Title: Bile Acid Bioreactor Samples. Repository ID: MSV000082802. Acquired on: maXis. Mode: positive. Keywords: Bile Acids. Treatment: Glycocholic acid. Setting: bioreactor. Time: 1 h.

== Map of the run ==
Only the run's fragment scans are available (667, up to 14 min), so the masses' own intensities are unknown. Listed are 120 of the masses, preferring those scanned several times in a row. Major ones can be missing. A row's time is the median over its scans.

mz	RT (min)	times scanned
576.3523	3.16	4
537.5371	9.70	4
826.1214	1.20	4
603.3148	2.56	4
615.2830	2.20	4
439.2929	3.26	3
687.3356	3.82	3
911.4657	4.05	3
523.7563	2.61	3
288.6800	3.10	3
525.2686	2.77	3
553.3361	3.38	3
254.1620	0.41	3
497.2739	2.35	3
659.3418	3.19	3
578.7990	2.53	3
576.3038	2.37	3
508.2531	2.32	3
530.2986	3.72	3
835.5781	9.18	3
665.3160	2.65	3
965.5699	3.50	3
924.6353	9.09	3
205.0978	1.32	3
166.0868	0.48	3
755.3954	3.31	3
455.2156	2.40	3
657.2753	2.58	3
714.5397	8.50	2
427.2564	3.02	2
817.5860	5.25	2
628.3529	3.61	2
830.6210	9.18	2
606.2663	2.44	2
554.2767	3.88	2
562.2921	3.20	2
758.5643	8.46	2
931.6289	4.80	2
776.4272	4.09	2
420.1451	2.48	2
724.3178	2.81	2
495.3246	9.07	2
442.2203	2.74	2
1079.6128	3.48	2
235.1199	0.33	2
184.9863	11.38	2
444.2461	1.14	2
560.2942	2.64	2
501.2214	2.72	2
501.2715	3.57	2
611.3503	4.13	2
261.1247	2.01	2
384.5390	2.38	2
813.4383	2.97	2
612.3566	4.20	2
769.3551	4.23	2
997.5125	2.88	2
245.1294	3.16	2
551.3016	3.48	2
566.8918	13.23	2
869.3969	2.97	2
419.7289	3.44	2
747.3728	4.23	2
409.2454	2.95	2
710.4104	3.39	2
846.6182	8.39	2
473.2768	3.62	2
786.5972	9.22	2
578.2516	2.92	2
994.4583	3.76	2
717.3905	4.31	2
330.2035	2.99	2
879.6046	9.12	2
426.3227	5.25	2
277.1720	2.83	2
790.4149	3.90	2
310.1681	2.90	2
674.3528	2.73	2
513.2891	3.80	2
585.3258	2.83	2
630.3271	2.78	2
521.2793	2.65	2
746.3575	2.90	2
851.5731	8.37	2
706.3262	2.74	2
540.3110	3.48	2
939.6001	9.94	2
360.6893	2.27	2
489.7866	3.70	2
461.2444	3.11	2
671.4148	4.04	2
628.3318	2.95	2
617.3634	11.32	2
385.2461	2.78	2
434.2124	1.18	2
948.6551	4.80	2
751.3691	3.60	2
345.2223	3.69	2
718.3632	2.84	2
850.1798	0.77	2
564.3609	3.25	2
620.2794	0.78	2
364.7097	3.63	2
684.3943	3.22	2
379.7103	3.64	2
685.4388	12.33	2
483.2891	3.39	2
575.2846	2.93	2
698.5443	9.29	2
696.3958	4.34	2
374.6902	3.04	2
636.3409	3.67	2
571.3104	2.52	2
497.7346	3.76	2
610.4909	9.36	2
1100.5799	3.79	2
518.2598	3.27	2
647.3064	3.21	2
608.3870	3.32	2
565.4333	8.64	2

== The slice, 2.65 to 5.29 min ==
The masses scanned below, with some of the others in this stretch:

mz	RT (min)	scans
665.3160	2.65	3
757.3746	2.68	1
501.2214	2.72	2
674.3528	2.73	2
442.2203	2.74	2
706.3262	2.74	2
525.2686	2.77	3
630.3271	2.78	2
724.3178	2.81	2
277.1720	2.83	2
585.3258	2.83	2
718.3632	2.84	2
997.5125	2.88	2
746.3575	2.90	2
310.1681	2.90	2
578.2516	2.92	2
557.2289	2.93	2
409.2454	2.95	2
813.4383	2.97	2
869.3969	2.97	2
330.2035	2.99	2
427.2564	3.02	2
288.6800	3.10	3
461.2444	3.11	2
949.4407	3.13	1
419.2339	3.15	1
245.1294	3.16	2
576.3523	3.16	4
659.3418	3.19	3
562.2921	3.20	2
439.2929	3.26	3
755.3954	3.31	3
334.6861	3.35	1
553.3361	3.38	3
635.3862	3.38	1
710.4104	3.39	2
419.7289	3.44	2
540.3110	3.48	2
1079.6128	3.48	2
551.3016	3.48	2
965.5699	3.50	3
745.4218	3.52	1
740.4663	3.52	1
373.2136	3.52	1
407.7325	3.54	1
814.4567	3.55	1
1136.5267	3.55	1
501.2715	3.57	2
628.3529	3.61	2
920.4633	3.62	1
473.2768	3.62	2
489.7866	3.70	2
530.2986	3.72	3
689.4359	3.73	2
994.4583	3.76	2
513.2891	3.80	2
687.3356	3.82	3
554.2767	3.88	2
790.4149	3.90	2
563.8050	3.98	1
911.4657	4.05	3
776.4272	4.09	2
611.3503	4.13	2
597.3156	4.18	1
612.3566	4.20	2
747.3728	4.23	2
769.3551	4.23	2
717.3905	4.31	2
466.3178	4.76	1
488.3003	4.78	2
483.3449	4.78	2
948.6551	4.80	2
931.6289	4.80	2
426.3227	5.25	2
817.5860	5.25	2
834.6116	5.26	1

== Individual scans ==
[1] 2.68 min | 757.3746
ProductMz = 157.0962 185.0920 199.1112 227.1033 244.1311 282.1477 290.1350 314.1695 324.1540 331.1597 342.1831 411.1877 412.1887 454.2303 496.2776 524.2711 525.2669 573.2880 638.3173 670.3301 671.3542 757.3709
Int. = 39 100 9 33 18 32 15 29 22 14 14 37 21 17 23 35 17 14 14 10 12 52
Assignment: C32H53N8O13+; most likely C32H52N8O13 as [M+H]+. No structure assigned. A better scan would help confirm this.
Peak formulas, by exact mass: m/z 185.0920 C8H13N2O3+; m/z 199.1112 C14H15O+; m/z 670.3301 C30H48N5O12+; m/z 757.3709 C32H53N8O13+ precursor

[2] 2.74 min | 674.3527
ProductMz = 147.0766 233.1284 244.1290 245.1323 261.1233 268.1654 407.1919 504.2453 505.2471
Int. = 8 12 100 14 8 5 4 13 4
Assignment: Tentatively CC(N)C(=O)NC(C(=O)N1CCCC1C(=O)NC(Cc1ccc(O)cc1)C(=O)N1CCCC1C(=O)NC(CCC(N)=O)C(=O)O)C(C)C or a related isomer (C32H47N7O9, [M+H]+).
Peak formulas, by exact mass: m/z 147.0766 C5H11N2O3+; m/z 233.1284 C13H17N2O2+; m/z 261.1233 C14H17N2O3+; m/z 268.1654 C13H22N3O3+

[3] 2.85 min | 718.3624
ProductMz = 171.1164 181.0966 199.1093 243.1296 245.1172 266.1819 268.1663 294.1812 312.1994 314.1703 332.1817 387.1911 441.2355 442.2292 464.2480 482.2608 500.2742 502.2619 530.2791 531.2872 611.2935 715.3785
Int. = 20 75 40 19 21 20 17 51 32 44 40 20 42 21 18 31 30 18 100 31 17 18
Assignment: C30H52N7O13+; most likely C30H51N7O13 as [M+H]+. No structure assigned. A better scan would help confirm this.
Peak formulas, by exact mass: m/z 171.1164 C13H15+; m/z 181.0966 C9H13N2O2+; m/z 199.1093 C9H15N2O3+; m/z 243.1296 C6H19N4O6+; m/z 266.1819 C9H24N5O4+; m/z 268.1663 C13H22N3O3+; m/z 294.1812 C15H24N3O3+

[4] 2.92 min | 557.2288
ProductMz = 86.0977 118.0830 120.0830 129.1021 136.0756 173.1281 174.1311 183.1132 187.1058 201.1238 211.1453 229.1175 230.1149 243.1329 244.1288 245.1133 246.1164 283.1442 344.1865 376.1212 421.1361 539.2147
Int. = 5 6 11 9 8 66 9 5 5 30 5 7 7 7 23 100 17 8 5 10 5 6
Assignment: Ranked ion formulas (unconfirmed): C24H37N4O9S+ 0.13.

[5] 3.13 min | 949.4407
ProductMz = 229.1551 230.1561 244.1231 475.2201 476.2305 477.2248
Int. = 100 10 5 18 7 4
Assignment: Ion formula probably C40H69N8O14S2+.
Peak formulas, by exact mass: m/z 229.1551 C11H21N2O3+

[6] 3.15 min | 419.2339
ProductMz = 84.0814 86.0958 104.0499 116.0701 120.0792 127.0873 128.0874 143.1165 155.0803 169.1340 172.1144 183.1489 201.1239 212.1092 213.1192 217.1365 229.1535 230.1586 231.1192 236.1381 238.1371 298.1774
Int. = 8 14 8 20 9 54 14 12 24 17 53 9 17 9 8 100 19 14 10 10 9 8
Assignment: C18H35N4O5S+; most likely C18H34N4O5S as [M+H]+. No structure assigned.
Chance of each structure for C18H34N4O5S [M+H]+: CSCCC(N)C(=O)NC(CC(C)C)C(=O)NCC(=O)NC(C(=O)O)C(C)C (in silico), p=0.07; CCC(C)C(NC(=O)C(N)CCSC)C(=O)NCC(=O)NC(C(=O)O)C(C)C (in silico), p=0.04; other, p=0.89
Peak formulas, by exact mass: m/z 84.0814 C5H10N+; m/z 86.0958 C5H12N+; m/z 104.0499 C7H6N+; m/z 116.0701 C5H10NO2+; m/z 120.0792 C8H10N+; m/z 127.0873 C6H11N2O+; m/z 143.1165 C7H15N2O+; m/z 155.0803 C7H11N2O2+; m/z 169.1340 C9H17N2O+; m/z 172.1144 C9H18NS+; m/z 183.1489 C10H19N2O+; m/z 201.1239 C9H17N2O3+; m/z 217.1365 C10H21N2OS+; m/z 229.1535 C11H21N2O3+; m/z 230.1586 C12H24NOS+; m/z 231.1192 C15H19S+; m/z 236.1381 C12H18N3O2+

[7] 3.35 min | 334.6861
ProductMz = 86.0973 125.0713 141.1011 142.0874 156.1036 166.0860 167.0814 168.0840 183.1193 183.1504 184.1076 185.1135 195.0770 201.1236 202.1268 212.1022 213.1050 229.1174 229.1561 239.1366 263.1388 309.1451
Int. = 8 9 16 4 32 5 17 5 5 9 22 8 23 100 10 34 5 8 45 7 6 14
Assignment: Low-mass fragments fit 86.0973 C5H12N+.

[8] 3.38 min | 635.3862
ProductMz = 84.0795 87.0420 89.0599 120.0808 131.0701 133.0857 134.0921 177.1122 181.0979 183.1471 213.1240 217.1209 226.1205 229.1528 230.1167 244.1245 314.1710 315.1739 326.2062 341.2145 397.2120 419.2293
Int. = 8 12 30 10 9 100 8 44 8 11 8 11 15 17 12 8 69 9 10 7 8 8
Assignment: Likely HO-PEG14-OH, OCCOCCOCCOCCOCCOCCOCCOCCOCCOCCOCCOCCOCCOCCO (C28H58O15, [M+H]+). Class: Organooxygen compounds.
Chance of each structure for C28H58O15 [M+H]+: HO-PEG14-OH, OCCOCCOCCOCCOCCOCCOCCOCCOCCOCCOCCOCCOCCOCCO, p=0.85; other, p=0.15
Peak formulas, by exact mass: m/z 89.0599 C4H9O2+ from *CCOCCO; m/z 131.0701 C6H11O3+; m/z 133.0857 C6H13O3+ from *CCOCCOCCO; m/z 177.1122 C8H17O4+ from *CCOCCOCCOCCO; m/z 217.1209 C14H17O2+

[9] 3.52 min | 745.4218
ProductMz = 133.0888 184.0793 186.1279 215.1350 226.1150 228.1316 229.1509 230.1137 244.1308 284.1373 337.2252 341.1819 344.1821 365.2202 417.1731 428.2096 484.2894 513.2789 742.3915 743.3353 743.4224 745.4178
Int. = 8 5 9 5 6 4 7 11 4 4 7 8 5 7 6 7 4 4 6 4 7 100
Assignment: Ion formula probably C32H66NaO17+. This ion alone may not settle the call.

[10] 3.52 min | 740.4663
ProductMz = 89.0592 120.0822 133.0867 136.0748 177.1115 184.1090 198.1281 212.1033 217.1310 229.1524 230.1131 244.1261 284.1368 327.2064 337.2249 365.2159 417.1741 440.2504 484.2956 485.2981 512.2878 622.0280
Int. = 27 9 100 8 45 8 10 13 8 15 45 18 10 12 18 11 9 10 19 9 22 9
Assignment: [M+NH4]+ of C32H66O17; best candidate, uncertain: HO-PEG16-OH, OCCOCCOCCOCCOCCOCCOCCOCCOCCOCCOCCOCCOCCOCCOCCOCCO. A better scan would help confirm this.
Chance of each structure for C32H66O17 [M+NH4]+: HO-PEG16-OH, OCCOCCOCCOCCOCCOCCOCCOCCOCCOCCOCCOCCOCCOCCOCCOCCO, p=0.58; other, p=0.42
Peak formulas, by exact mass: m/z 89.0592 C4H9O2+; m/z 133.0867 C6H13O3+; m/z 177.1115 C8H17O4+; m/z 198.1281 C14H16N+; m/z 284.1368 C10H22NO8+; m/z 365.2159 C17H33O8+

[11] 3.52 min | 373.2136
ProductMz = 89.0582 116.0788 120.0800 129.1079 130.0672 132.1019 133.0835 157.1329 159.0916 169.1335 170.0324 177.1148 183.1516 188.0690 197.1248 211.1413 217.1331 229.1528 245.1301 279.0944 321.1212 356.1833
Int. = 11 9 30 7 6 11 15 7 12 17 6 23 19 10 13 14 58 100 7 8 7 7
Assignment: Low-mass fragments fit 89.0582 C4H9O2+.

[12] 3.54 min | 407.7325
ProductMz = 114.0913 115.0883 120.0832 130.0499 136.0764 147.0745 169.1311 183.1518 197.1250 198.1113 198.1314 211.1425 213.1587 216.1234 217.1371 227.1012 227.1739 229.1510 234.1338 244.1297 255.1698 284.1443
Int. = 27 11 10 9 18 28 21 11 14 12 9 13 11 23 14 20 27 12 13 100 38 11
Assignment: Low-mass fragments fit 147.0745 C5H11N2O3+, 115.0883 C5H11N2O+.

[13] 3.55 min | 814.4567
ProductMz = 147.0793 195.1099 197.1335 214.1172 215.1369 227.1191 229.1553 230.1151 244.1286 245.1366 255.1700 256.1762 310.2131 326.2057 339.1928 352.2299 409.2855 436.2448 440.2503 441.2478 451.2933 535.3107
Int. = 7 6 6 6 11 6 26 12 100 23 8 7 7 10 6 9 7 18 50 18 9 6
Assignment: C37H64N7O13+; most likely C37H63N7O13 as [M+H]+. No structure assigned.
Peak formulas, by exact mass: m/z 147.0793 C10H11O+; m/z 195.1099 C5H15N4O4+; m/z 227.1191 C14H15N2O+; m/z 229.1553 C11H21N2O3+; m/z 255.1700 C13H23N2O3+; m/z 256.1762 C11H22N5O2+

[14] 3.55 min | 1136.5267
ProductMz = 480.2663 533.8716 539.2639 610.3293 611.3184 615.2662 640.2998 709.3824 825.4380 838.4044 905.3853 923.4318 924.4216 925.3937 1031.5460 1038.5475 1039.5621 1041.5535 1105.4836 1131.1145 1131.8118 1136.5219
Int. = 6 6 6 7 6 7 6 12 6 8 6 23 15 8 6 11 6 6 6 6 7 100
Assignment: Mass differences fit CH5N to 1105.4836, H3PO4 to 1038.5475.

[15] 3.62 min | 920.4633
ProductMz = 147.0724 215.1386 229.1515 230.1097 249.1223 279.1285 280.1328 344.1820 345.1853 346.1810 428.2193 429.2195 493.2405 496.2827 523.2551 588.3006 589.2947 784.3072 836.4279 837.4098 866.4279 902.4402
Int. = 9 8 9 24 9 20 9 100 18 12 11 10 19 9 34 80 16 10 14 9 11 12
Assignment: Ion formula probably C42H66N9O14+. This ion alone may not settle the call.
Peak formulas, by exact mass: m/z 866.4279 C38H60N9O14+

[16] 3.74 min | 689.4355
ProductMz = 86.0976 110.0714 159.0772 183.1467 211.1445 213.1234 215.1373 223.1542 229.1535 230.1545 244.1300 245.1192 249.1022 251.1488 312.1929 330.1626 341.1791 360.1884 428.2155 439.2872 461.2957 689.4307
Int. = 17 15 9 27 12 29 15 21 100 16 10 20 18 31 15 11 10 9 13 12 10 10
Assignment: Ion formula probably C34H57N8O7+.
Chance of each structure for C34H56N8O7 [M+H]+: CC(C)CC(N)C(=O)NC(Cc1cnc[nH]1)C(=O)NC(CC(C)C)C(=O)N1CCCC1C(=O)NC(CC(C)C)C(=O)N1CCCC1C(=O)O, p=0.39; CC(C)CC(NC(=O)C1CCCN1C(=O)C(CC(C)C)NC(=O)C1CCCN1C(=O)C(CC(C)C)NC(=O)C(N)Cc1cnc[nH]1)C(=O)O, p=0.04; other, p=0.57
Peak formulas, by exact mass: m/z 86.0976 C5H12N+; m/z 110.0714 C5H8N3+; m/z 159.0772 C6H11N2O3+; m/z 211.1445 C11H19N2O2+; m/z 213.1234 C10H17N2O3+; m/z 249.1022 C16H13N2O+; m/z 689.4307 C34H57N8O7+ precursor

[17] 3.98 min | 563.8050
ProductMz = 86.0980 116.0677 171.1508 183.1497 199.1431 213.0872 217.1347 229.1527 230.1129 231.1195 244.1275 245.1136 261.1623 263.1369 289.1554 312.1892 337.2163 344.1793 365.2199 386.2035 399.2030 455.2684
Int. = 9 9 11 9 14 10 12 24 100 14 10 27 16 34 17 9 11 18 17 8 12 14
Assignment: Low-mass fragments fit 86.0980 C5H12N+.

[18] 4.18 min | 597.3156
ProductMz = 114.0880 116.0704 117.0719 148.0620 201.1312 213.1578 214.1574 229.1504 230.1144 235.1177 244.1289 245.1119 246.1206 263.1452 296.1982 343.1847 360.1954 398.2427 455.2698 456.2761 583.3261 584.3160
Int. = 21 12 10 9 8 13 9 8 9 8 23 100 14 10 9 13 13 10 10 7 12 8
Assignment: Low-mass fragments fit 116.0704 C5H10NO2+.

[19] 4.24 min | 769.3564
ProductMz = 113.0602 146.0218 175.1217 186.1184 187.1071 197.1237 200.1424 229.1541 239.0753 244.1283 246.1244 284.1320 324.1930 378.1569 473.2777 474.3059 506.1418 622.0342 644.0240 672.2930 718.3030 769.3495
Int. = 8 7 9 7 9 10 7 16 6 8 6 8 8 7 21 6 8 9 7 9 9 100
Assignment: C39H50N6NaO9+; most likely C39H50N6O9 as [M+Na]+. No structure assigned. Class: Polypeptides. This ion alone may not settle the call.
Peak formulas, by exact mass: m/z 113.0602 C6H9O2+; m/z 769.3495 C39H50N6NaO9+ precursor

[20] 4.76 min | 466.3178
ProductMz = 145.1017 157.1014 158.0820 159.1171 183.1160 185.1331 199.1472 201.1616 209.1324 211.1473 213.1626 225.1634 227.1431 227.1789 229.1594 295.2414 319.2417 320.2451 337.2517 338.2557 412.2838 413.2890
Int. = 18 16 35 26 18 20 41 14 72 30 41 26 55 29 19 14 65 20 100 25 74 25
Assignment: C26H43NO6, seen as [M+H]+. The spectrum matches glycocholic acid, CC(CCC(=O)NCC(=O)O)C1CCC2C3C(O)CC4CC(O)CCC4(C)C3CC(O)C12C (MSI level 2).
Peak formulas, by exact mass: m/z 145.1017 C11H13+; m/z 157.1014 C12H13+; m/z 158.0820 C7H12NO3+ from *C(C)CCC(=O)NCC(=O)O; m/z 159.1171 C12H15+; m/z 183.1160 C14H15+; m/z 185.1331 C14H17+; m/z 199.1472 C15H19+; m/z 201.1616 C15H21+; m/z 209.1324 C16H17+; m/z 211.1473 C16H19+; m/z 213.1626 C16H21+; m/z 225.1634 C17H21+; m/z 227.1431 C16H19O+; m/z 227.1789 C17H23+; m/z 229.1594 C16H21O+; m/z 319.2417 C24H31+; m/z 337.2517 C24H33O+; m/z 412.2838 C26H38NO3+

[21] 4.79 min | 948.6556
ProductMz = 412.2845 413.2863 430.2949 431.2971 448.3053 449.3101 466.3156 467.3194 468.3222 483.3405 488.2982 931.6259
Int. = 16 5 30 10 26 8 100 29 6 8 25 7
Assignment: Comes out with scan 20, and together they fit one molecule, C26H43NO6, as [M+H]+ there and [2M+NH4]+ here. Likely glycocholic acid, CC(CCC(=O)NCC(=O)O)C1CCC2C3C(O)CC4CC(O)CCC4(C)C3CC(O)C12C or a close isomer (C26H43NO6, [2M+NH4]+). Class: Steroids and steroid derivatives. This ion alone may not settle the call.
Peak formulas, by exact mass: m/z 931.6259 C52H87N2O12+

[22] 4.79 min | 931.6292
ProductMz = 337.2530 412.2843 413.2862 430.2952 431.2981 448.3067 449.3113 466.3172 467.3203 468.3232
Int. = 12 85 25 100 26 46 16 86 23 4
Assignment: Elutes with scan 20, and together they fit one molecule, C26H43NO6, as [M+H]+ there and [2M+H]+ here. The ion is then C52H87N2O12+.
Peak formulas, by exact mass: m/z 337.2530 C24H33O+; m/z 412.2843 C26H38NO3+; m/z 430.2952 C26H40NO4+; m/z 448.3067 C26H42NO5+; m/z 466.3172 C26H44NO6+

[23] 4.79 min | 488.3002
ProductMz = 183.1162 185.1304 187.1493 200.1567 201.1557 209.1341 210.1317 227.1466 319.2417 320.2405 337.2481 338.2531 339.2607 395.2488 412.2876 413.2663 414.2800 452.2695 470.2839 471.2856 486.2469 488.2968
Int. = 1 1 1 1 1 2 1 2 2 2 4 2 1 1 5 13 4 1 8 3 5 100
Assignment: Appears at about the same time as scan 20, and together they fit one molecule, C26H43NO6, as [M+H]+ there and [M+Na]+ here. glycocholic acid, CC(CCC(=O)NCC(=O)O)C1CCC2C3C(O)CC4CC(O)CCC4(C)C3CC(O)C12C or a close isomer (C26H43NO6, [M+Na]+). Class: Steroids and steroid derivatives.
Chance of each structure for C26H43NO6 [M+Na]+: glycocholic acid, CC(CCC(=O)NCC(=O)O)C1CCC2C3C(O)CC4CC(O)CCC4(C)C3CC(O)C12C, p=0.48; CC(CCC(=O)NCC(=O)O)C1CCC2C3(O)CCC4CC(O)CCC4(C)C3CC(O)C12C, p=0.07; CC(CCC(=O)NCC(=O)O)C1CCC2C3CC(O)C4CC(O)CCC4(C)C3CC(O)C12C, p=0.04; other, p=0.41
Peak formulas, by exact mass: m/z 187.1493 C14H19+; m/z 209.1341 C16H17+; m/z 210.1317 C8H20NO5+; m/z 337.2481 C22H34NaO+; m/z 412.2876 C26H38NO3+; m/z 413.2663 C24H38NaO4+; m/z 470.2839 C26H41NNaO5+; m/z 488.2968 C26H43NNaO6+ precursor

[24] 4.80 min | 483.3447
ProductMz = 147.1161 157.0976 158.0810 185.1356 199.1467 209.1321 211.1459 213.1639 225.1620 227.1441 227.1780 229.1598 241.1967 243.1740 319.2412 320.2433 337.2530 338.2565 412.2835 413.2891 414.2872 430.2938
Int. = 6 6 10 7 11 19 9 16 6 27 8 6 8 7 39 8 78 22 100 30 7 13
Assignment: Elutes with scan 20, and together they fit one molecule, C26H43NO6, as [M+H]+ there and [M+NH4]+ here. C26H43NO6, [M+NH4]+: glycocholic acid or an isomer (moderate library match). CC(CCC(=O)NCC(=O)O)C1CCC2C3C(O)CC4CC(O)CCC4(C)C3CC(O)C12C. Class: Lipids and lipid-like molecules > Steroids and steroid derivatives.
Peak formulas, by exact mass: m/z 147.1161 C11H15+; m/z 157.0976 C7H13N2O2+; m/z 158.0810 C7H12NO3+; m/z 199.1467 C15H19+; m/z 209.1321 C16H17+; m/z 213.1639 C16H21+; m/z 227.1441 C16H19O+; m/z 229.1598 C16H21O+; m/z 241.1967 C18H25+; m/z 243.1740 C17H23O+; m/z 337.2530 C24H33O+; m/z 412.2835 C26H38NO3+; m/z 430.2938 C26H40NO4+

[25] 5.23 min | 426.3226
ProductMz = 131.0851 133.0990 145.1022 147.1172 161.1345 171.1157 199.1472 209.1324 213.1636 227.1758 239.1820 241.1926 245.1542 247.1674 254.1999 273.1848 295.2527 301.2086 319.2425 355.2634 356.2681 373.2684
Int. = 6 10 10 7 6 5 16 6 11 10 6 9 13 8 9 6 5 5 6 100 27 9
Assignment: cholic acid, CC(CCC(=O)O)C1CCC2C3C(O)CC4CC(O)CCC4(C)C3CC(O)C12C or a close isomer (C24H40O5, [M+NH4]+). Class: Steroids and steroid derivatives.
Chance of each structure for C24H40O5 [M+NH4]+: cholic acid, CC(CCC(=O)O)C1CCC2C3C(O)CC4CC(O)CCC4(C)C3CC(O)C12C, p=0.44; Muricholic acid, CC(CCC(=O)O)C1CCC2C3C(O)C(O)C4CC(O)CCC4(C)C3CCC12C, p=0.10; CC(CCC(=O)O)C1C(O)CC2C3C(O)CC4CCCCC4(C)C3CC(O)C21C, p=0.07; CC(CCC(=O)O)C1CC(O)C2C3CCC4CC(O)CCC4(C)C3C(O)CC12C, p=0.05; 1,3,12-Trihydroxycholan-24-oic acid, CC(CCC(=O)O)C1CCC2C3CCC4CC(O)CC(O)C4(C)C3CC(O)C12C, p=0.04; other, p=0.30
Peak formulas, by exact mass: m/z 131.0851 C10H11+; m/z 145.1022 C11H13+; m/z 147.1172 C11H15+; m/z 171.1157 C13H15+; m/z 199.1472 C15H19+; m/z 209.1324 C16H17+; m/z 213.1636 C16H21+; m/z 355.2634 C24H35O2+

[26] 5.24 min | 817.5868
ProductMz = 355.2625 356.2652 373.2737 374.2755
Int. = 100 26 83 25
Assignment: Comes out with scan 25, and together they fit one molecule, C24H40O5, as [M+NH4]+ there and [2M+H]+ here. The ion is then C48H81O10+.
Peak formulas, by exact mass: m/z 355.2625 C24H35O2+; m/z 373.2737 C24H37O3+

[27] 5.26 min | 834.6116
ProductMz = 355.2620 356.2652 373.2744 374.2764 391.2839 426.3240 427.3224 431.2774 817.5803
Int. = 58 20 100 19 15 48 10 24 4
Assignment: Comes out with scan 25, and together they fit one molecule, C24H40O5, as [M+NH4]+ there and [2M+NH4]+ here. The ion is then C48H84NO10+.
Peak formulas, by exact mass: m/z 355.2620 C24H35O2+; m/z 373.2744 C24H37O3+; m/z 391.2839 C24H39O4+; m/z 426.3240 C24H44NO5+; m/z 427.3224 C28H43O3+; m/z 817.5803 C48H81O10+

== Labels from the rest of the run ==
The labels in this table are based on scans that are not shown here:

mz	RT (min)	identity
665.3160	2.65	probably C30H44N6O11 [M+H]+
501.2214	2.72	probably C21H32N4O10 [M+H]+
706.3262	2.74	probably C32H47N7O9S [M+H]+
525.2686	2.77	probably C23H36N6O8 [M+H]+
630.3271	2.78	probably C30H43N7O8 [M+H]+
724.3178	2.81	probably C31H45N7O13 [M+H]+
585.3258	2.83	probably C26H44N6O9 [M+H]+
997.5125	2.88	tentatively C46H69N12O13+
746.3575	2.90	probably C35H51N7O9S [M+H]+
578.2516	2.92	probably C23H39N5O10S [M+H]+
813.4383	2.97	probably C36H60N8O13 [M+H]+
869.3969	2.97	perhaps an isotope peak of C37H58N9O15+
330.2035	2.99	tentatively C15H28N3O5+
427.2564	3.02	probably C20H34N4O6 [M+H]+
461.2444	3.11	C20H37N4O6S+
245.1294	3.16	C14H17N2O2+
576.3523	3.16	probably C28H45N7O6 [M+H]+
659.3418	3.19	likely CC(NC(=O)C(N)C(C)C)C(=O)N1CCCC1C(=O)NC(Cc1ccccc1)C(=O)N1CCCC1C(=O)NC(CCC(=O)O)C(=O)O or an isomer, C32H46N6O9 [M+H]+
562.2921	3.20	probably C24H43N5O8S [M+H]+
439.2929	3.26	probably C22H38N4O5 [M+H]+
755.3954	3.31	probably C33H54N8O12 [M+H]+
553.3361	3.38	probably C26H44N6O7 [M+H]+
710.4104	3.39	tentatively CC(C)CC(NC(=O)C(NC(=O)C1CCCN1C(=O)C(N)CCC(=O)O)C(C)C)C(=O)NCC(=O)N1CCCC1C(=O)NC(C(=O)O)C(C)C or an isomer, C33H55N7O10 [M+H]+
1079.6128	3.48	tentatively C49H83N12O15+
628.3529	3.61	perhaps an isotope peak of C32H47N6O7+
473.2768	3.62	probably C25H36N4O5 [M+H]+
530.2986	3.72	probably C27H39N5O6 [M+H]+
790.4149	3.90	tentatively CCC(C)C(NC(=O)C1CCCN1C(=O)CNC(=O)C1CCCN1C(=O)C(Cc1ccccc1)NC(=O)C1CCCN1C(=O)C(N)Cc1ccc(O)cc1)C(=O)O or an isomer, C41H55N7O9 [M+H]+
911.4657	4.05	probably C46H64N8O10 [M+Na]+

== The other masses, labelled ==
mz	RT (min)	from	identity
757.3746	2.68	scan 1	probably C32H52N8O13 [M+H]+
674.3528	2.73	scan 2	tentatively CC(N)C(=O)NC(C(=O)N1CCCC1C(=O)NC(Cc1ccc(O)cc1)C(=O)N1CCCC1C(=O)NC(CCC(N)=O)C(=O)O)C(C)C or an isomer, C32H47N7O9 [M+H]+
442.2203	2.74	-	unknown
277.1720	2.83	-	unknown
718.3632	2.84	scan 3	probably C30H51N7O13 [M+H]+
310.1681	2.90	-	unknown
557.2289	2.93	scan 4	unknown
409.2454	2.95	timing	probably [M+H-H2O]+ of the molecule that gives 427.2564 (C20H34N4O6)
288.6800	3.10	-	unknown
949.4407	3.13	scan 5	tentatively C40H69N8O14S2+
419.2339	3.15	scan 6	probably C18H34N4O5S [M+H]+
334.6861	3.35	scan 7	unknown
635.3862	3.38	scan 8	likely HO-PEG14-OH, C28H58O15 [M+H]+, usually a lab contaminant
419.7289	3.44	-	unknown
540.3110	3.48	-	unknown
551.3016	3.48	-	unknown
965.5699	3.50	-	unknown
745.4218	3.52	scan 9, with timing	probably [M+Na]+ of the molecule that gives 740.4663 (tentatively HO-PEG16-OH), usually a lab contaminant
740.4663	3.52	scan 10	tentatively HO-PEG16-OH, C32H66O17 [M+NH4]+, usually a lab contaminant
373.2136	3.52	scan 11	unknown
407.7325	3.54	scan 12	unknown
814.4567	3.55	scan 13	probably C37H63N7O13 [M+H]+
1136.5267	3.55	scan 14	unknown
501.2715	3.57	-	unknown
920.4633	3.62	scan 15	tentatively C42H66N9O14+
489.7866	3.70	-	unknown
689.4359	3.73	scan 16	tentatively C34H57N8O7+
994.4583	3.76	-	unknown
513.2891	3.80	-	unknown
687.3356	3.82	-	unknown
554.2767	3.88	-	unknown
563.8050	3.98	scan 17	unknown
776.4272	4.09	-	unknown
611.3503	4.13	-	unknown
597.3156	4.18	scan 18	unknown
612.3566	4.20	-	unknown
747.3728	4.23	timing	probably [M+H]+ of the molecule that gives 769.3551 (C39H50N6O9)
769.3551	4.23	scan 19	probably C39H50N6O9 [M+Na]+
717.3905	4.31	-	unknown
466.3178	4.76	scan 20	putatively glycocholic acid, C26H43NO6 [M+H]+
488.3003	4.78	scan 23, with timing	probably [M+Na]+ of the molecule that gives 466.3178 (putatively glycocholic acid)
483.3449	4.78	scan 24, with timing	probably [M+NH4]+ of the molecule that gives 466.3178 (putatively glycocholic acid)
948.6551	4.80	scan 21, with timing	probably [2M+NH4]+ of the molecule that gives 466.3178 (putatively glycocholic acid)
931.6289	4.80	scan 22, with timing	probably [2M+H]+ of the molecule that gives 466.3178 (putatively glycocholic acid)
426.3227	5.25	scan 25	cholic acid or an isomer, C24H40O5 [M+NH4]+
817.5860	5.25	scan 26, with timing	probably [2M+H]+ of the molecule that gives 426.3227 (cholic acid or an isomer)
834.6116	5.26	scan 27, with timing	probably [2M+NH4]+ of the molecule that gives 426.3227 (cholic acid or an isomer)

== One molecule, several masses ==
- At 3.02 min, 2 masses probably come from one molecule, C20H34N4O6: 427.2564 [M+H]+ and 409.2454 [M+H-H2O]+.
- At 3.52 min, 2 masses probably come from one molecule, tentatively HO-PEG16-OH (C32H66O17), usually a lab contaminant: 740.4663 [M+NH4]+ and 745.4218 [M+Na]+.
- At 4.23 min, 2 masses probably come from one molecule, C39H50N6O9: 769.3551 [M+Na]+ and 747.3728 [M+H]+.
- At 4.76 min, 5 masses probably come from one molecule, putatively glycocholic acid (C26H43NO6): 466.3178 [M+H]+, 488.3003 [M+Na]+, 483.3449 [M+NH4]+, 931.6289 [2M+H]+ and 948.6551 [2M+NH4]+.
- At 5.25 min, 3 masses probably come from one molecule, cholic acid or an isomer (C24H40O5): 426.3227 [M+NH4]+, 817.5860 [2M+H]+ and 834.6116 [2M+NH4]+.